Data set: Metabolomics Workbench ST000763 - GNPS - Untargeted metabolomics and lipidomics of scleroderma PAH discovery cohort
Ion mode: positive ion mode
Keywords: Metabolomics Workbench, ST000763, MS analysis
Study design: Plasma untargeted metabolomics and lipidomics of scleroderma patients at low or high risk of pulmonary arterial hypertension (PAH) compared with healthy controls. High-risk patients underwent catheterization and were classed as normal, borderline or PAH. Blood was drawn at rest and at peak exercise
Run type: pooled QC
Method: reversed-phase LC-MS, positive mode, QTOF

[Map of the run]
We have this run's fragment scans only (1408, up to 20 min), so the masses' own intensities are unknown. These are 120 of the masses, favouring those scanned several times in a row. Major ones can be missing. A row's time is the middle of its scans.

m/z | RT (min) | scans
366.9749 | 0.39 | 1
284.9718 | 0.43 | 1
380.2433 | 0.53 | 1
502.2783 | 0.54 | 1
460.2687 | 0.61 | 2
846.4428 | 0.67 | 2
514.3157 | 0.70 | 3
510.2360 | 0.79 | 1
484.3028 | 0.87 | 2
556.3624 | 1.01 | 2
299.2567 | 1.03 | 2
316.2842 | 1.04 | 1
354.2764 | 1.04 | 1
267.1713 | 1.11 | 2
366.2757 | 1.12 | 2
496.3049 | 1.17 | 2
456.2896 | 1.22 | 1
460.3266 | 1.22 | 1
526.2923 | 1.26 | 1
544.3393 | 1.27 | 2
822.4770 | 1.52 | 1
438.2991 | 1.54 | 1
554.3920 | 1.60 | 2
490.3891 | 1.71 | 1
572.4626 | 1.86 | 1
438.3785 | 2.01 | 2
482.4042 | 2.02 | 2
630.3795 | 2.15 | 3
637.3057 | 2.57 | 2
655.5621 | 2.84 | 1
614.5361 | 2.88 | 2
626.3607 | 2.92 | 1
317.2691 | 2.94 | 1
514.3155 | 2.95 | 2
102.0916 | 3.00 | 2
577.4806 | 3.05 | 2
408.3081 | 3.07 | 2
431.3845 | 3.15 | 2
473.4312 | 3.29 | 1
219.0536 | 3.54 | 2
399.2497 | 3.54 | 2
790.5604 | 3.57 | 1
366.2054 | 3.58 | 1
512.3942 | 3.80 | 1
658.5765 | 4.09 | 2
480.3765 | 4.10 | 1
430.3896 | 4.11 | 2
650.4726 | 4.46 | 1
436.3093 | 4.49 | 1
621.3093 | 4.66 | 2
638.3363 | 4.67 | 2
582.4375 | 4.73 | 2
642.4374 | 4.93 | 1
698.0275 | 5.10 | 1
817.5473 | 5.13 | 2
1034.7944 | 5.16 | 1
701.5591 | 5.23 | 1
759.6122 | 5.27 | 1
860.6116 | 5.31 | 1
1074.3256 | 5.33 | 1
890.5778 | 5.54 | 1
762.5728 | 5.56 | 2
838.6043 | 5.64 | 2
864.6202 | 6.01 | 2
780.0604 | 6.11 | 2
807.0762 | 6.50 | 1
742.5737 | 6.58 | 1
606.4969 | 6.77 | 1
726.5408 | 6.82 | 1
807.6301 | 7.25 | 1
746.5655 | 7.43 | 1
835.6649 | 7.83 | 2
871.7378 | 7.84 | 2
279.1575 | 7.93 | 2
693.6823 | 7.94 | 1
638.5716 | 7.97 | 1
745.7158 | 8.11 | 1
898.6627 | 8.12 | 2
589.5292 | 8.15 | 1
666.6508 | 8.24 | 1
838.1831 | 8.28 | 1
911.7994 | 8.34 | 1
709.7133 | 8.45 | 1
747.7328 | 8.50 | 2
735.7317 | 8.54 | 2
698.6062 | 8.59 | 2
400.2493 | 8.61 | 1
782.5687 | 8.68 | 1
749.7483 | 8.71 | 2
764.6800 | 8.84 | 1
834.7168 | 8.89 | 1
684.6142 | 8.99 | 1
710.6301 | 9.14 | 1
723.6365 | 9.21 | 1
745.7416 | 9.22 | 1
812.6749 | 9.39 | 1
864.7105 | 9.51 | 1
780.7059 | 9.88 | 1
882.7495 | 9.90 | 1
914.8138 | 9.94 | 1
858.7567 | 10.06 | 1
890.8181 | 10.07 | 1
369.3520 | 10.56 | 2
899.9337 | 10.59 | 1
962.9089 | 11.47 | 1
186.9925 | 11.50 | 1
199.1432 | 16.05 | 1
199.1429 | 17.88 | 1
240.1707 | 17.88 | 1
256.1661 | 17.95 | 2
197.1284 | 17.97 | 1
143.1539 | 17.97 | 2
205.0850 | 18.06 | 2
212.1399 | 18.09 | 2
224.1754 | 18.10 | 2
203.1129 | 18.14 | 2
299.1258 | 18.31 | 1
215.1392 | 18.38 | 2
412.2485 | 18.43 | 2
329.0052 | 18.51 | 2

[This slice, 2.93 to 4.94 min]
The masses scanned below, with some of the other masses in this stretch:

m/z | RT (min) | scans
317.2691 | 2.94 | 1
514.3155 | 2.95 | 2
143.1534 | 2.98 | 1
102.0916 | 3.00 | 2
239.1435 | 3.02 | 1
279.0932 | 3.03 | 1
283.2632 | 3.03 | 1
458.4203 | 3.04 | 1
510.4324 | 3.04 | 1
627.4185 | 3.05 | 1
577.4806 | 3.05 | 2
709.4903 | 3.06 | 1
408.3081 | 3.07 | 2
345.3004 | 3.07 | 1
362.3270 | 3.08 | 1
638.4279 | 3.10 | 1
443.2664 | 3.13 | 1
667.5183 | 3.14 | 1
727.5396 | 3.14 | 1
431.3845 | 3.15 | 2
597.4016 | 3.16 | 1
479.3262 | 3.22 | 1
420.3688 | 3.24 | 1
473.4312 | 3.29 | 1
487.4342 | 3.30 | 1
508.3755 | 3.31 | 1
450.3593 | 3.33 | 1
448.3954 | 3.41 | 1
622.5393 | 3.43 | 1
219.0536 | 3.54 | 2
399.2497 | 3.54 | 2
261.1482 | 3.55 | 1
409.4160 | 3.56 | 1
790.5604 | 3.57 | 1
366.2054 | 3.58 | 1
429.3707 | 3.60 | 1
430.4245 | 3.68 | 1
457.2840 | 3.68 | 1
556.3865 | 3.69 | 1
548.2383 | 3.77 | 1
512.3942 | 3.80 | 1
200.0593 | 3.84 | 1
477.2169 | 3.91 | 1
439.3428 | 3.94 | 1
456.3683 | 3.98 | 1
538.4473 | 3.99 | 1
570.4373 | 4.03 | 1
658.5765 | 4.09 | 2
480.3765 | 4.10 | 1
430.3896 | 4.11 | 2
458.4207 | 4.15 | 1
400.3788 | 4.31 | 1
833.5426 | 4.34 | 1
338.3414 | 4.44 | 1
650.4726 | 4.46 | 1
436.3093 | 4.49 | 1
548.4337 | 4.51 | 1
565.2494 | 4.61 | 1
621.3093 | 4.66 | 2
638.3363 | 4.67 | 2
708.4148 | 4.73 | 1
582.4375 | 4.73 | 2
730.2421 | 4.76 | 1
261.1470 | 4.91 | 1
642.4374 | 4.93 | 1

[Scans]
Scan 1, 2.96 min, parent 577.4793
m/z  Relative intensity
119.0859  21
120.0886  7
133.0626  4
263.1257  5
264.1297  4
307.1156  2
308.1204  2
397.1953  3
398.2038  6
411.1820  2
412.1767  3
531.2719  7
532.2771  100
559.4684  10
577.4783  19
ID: Tentative composition C36H65O5+. This scan alone may not settle the call. Some main peaks are unassigned, so the spectrum may be mixed.

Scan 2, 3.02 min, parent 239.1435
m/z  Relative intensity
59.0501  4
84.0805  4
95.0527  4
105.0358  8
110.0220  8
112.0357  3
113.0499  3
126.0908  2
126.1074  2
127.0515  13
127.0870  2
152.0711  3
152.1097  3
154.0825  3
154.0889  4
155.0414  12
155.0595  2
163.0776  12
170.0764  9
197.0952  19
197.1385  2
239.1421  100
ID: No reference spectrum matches. No confident formula. Mass differences fit C3H6 to 197.0952. Low-mass fragments fit 59.0501 C3H7O+.

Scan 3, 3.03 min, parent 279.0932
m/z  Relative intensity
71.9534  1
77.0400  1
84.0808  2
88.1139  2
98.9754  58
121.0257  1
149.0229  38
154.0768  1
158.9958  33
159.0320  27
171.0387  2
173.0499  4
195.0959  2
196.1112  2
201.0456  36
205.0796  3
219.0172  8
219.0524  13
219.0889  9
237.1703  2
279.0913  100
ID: The ion is C18H16OP+. Some main peaks are unassigned, so the spectrum may be mixed.

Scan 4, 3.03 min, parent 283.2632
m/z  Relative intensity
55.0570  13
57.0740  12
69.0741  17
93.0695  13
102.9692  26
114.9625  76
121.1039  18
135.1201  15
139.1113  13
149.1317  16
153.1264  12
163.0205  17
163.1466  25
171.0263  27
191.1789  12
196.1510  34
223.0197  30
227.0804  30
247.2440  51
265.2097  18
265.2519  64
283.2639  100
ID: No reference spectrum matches. No confident formula. Mass differences fit H2O to 265.2519.

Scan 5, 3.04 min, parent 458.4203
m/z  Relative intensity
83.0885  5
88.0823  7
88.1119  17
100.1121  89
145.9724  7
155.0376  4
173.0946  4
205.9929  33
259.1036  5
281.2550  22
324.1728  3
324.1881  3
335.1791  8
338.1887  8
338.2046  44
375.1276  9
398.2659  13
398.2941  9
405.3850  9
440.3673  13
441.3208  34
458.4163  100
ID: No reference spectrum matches. No confident formula. Low-mass fragments fit 100.1121 C6H14N+, 88.1119 C5H14N+.

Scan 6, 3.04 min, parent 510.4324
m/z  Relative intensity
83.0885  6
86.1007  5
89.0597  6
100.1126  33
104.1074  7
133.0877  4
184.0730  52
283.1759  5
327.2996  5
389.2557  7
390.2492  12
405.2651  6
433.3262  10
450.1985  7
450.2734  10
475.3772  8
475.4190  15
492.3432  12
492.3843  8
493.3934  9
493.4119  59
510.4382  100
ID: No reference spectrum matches. No confident formula. Low-mass fragments fit 104.1074 C5H14NO+, 100.1126 C6H14N+, 89.0597 C4H9O2+.

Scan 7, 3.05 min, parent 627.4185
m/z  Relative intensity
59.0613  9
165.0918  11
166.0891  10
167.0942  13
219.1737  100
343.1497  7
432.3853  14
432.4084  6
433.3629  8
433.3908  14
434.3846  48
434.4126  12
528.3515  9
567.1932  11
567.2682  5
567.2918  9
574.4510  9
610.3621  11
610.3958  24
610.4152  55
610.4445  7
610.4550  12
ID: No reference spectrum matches. Ranked ion formulas (unconfirmed): C33H59N2O9+, score 0.09. Low-mass fragments fit 59.0613 C2H7N2+.

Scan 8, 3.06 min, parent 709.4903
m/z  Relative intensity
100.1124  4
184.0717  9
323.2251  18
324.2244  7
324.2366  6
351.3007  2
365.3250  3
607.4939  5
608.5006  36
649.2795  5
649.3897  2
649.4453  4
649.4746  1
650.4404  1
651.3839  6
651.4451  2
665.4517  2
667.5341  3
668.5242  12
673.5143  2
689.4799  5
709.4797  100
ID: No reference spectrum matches. No confident formula. Mass differences fit HF to 689.4799. Low-mass fragments fit 100.1124 C6H14N+.

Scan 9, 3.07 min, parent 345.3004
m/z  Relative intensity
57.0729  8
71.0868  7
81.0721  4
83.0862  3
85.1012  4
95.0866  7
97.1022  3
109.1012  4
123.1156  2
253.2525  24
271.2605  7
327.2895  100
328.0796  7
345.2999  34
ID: Tentatively the lipid MG 17:0 (C20H40O4, [M+H]+). Estimated probability 0.62.
Peak assignments:
  85.1012 C6H13+
  95.0866 C7H11+
  109.1012 C8H13+
  253.2525 C17H33O+
  327.2895 C20H39O3+
  345.2999 precursor

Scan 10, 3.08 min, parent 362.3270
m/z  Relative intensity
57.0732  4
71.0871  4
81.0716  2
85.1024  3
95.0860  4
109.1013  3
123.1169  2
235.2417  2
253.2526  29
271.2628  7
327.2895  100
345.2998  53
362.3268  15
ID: Appears at about the same time as scan 9, and the two masses fit one molecule, C20H40O4, as [M+H]+ there and [M+NH4]+ here. Likely the lipid MG 17:0 (C20H40O4, [M+NH4]+). Estimated probability 0.83.
Peak assignments:
  95.0860 C7H11+
  253.2526 C17H33O+
  271.2628 C17H35O2+
  327.2895 C20H39O3+
  345.2998 C20H41O4+
  362.3268 precursor

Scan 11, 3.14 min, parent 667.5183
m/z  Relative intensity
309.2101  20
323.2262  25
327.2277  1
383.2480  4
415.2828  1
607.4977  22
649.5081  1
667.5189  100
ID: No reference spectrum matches. Ranked ion formulas (unconfirmed): C38H72N2O5P+, score 0.22. Mass differences fit C2H4O2 to 607.4977.

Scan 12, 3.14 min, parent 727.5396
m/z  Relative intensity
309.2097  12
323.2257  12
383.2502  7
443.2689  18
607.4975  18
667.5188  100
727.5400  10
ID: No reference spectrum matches. Ranked ion formulas (unconfirmed): C40H76N2O7P+, score 0.19. Mass differences fit C2H4O2 to 667.5188.

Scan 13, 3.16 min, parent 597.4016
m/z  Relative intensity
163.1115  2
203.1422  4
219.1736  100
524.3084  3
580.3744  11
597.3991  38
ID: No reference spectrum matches. Ranked ion formulas (unconfirmed): C34H53N4O5+, score 0.35. Mass differences fit NH3 to 580.3744.

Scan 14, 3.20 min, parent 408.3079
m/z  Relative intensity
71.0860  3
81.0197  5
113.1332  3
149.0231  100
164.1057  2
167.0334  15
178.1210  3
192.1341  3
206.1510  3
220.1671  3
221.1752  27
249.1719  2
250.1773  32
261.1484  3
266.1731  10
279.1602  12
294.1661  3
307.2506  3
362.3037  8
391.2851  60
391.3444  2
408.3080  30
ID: Likely formula C24H38O4 ([M+NH4]+, ion C24H42NO4+). Estimated probability 0.87. Class: Benzene and substituted derivatives.
Peak assignments:
  149.0231 C8H5O3+
  167.0334 C8H7O4+
  221.1752 C11H25O4+
  266.1731 C15H24NO3+
  279.1602 C16H23O4+
  362.3037 C23H40NO2+
  391.2851 C24H39O4+
  408.3080 precursor

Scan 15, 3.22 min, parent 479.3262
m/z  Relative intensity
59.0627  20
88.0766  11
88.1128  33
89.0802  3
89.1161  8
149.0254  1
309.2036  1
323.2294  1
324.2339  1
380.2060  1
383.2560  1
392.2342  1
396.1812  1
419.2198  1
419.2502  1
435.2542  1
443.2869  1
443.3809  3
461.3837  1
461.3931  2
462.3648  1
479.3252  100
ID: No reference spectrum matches. No confident formula. Low-mass fragments fit 88.1128 C5H14N+, 88.0766 C4H10NO+.

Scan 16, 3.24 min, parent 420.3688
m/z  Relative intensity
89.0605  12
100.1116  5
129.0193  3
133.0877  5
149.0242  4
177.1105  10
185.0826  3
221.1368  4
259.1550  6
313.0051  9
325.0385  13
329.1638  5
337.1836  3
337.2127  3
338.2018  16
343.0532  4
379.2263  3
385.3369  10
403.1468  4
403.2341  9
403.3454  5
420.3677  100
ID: Tentative composition C23H50NO5+. This scan alone may not settle the call.

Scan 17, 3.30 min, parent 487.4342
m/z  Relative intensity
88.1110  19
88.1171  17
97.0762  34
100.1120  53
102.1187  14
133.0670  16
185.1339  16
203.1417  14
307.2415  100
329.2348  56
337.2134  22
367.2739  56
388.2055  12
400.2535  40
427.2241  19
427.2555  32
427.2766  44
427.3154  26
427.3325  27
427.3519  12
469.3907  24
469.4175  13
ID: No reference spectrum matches. No confident formula. Low-mass fragments fit 100.1120 C6H14N+, 97.0762 C5H9N2+, 88.1110 C5H14N+.

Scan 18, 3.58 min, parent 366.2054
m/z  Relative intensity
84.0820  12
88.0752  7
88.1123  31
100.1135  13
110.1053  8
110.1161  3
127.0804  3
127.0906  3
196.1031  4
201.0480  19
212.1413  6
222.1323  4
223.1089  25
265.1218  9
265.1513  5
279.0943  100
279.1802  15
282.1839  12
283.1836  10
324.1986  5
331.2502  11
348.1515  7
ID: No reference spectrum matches. No confident formula. Low-mass fragments fit 88.1123 C5H14N+, 88.0752 C4H10NO+.

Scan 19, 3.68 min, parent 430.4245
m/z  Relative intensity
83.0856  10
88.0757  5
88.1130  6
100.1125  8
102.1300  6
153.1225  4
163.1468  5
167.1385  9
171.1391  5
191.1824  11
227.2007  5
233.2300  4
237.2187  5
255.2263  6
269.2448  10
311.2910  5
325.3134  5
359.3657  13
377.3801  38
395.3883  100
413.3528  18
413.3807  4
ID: Likely formula C26H52O3 ([M+NH4]+, ion C26H56NO3+). Estimated probability 0.94. Class: Fatty Acyls.
Peak assignments:
  83.0856 C6H11+
  163.1468 C12H19+
  171.1391 C10H19O2+
  227.2007 C14H27O2+
  359.3657 C26H47+
  377.3801 C26H49O+
  395.3883 C26H51O2+
Chance of each structure for C26H52O3 [M+NH4]+:
  16-hydroxyhexacosanoic acid, CCCCCCCCCCC(O)CCCCCCCCCCCCCCC(=O)O 5%
  17-hydroxyhexacosanoic acid, CCCCCCCCCC(O)CCCCCCCCCCCCCCCC(=O)O 4%
  15-hydroxyhexacosanoic acid, CCCCCCCCCCCC(O)CCCCCCCCCCCCCC(=O)O 4%
  14-hydroxyhexacosanoic acid, CCCCCCCCCCCCC(O)CCCCCCCCCCCCC(=O)O 4%
  20-hydroxyhexacosanoic acid, CCCCCCC(O)CCCCCCCCCCCCCCCCCCC(=O)O 4%
  something else 79%

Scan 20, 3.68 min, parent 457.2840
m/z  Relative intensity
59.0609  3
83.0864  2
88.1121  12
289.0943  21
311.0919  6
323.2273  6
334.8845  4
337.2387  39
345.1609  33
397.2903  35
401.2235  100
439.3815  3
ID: Tentative composition C28H42O3P+. This scan alone may not settle the call. Estimated probability 0.65.
Peak assignments:
  345.1609 C20H26O3P+
  401.2235 C24H34O3P+
Chance of each structure for C28H41O3P [M+H]+:
  CC(C)(C)c1cc(C(C)(C)C)c2op(O)oc3c(C(C)(C)C)cc(C(C)(C)C)cc3c2c1 15%
  something else 85%

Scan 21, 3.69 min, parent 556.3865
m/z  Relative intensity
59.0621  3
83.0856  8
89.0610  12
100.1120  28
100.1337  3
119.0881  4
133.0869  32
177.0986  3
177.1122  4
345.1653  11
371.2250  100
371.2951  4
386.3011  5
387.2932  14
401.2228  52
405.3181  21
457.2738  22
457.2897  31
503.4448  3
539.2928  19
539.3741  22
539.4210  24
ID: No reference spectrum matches. No confident formula. Low-mass fragments fit 100.1120 C6H14N+, 83.0856 C6H11+.

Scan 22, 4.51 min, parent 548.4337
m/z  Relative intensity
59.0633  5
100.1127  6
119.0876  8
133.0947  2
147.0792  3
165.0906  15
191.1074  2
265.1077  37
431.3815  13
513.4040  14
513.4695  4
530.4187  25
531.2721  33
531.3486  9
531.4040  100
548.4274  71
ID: The ion is C33H58NO5+. Estimated probability 1.00. Class: Prenol lipids.
Peak assignments:
  165.0906 C10H13O2+
  265.1077 C14H17O5+
  530.4187 C33H56NO4+
  531.4040 C33H55O5+
  548.4274 precursor

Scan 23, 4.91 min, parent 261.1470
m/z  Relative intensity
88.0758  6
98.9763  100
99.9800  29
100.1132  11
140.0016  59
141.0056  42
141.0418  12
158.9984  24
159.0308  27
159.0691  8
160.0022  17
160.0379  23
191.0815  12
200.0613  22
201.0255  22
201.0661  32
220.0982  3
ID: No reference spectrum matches. No confident formula. Low-mass fragments fit 100.1132 C6H14N+, 88.0758 C4H10NO+.

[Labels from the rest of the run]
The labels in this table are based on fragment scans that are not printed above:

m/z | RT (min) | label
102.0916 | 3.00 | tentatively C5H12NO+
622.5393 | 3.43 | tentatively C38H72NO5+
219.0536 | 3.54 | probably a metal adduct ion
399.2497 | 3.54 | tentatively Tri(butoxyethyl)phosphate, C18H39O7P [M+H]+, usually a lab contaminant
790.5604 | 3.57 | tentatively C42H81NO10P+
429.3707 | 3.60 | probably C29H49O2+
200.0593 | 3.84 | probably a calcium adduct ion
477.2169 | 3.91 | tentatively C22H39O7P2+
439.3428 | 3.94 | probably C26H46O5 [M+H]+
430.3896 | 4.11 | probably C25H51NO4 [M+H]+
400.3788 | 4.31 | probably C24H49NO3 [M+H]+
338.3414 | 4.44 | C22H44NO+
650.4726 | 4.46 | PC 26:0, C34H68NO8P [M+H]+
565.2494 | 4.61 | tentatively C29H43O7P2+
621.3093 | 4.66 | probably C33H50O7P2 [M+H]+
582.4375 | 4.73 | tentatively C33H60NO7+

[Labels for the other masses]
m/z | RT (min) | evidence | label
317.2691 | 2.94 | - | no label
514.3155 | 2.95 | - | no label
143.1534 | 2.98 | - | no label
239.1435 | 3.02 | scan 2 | no label
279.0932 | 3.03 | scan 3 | probably C18H16OP+ (the spectrum may be mixed)
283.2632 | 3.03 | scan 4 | no label
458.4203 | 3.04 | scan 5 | no label
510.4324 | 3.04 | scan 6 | no label
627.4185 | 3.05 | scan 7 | no label
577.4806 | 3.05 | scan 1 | tentatively C36H65O5+ (the spectrum may be mixed)
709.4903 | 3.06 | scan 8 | no label
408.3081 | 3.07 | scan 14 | probably C24H38O4 [M+NH4]+
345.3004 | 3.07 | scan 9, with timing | probably [M+H]+ of the molecule that gives 362.3270 (likely MG 17:0)
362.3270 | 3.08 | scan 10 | likely MG 17:0, C20H40O4 [M+NH4]+
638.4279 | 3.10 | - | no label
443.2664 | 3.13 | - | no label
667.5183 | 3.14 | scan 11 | no label
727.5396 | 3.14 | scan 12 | no label
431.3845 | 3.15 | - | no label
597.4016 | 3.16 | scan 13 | no label
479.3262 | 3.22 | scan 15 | no label
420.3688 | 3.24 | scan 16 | tentatively C23H50NO5+
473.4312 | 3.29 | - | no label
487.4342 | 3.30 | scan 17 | no label
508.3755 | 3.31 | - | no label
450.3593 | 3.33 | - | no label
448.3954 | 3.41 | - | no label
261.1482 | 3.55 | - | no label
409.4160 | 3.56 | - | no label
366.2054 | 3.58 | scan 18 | no label
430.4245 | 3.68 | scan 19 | probably C26H52O3 [M+NH4]+
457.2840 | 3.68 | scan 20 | tentatively C28H42O3P+
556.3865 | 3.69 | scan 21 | no label
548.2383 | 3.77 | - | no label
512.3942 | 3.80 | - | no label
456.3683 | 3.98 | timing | probably [M+NH4]+ of the molecule that gives 439.3428 (C26H46O5)
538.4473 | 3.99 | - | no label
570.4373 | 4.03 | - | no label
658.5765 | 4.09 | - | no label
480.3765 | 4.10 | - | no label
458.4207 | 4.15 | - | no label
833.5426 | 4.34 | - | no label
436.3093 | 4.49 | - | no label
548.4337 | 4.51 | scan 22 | C33H58NO5+
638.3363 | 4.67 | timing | probably [M+NH4]+ of the molecule that gives 621.3093 (C33H50O7P2)
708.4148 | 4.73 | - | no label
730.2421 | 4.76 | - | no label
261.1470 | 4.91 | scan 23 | no label
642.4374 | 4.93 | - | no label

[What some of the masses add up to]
- At 3.08 min, 2 masses probably come from one molecule, likely MG 17:0 (C20H40O4): 362.3270 [M+NH4]+ and 345.3004 [M+H]+.
- At 3.94 min, 2 masses probably come from one molecule, C26H46O5: 439.3428 [M+H]+ and 456.3683 [M+NH4]+.
- At 4.66 min, 2 masses probably come from one molecule, C33H50O7P2: 621.3093 [M+H]+ and 638.3363 [M+NH4]+.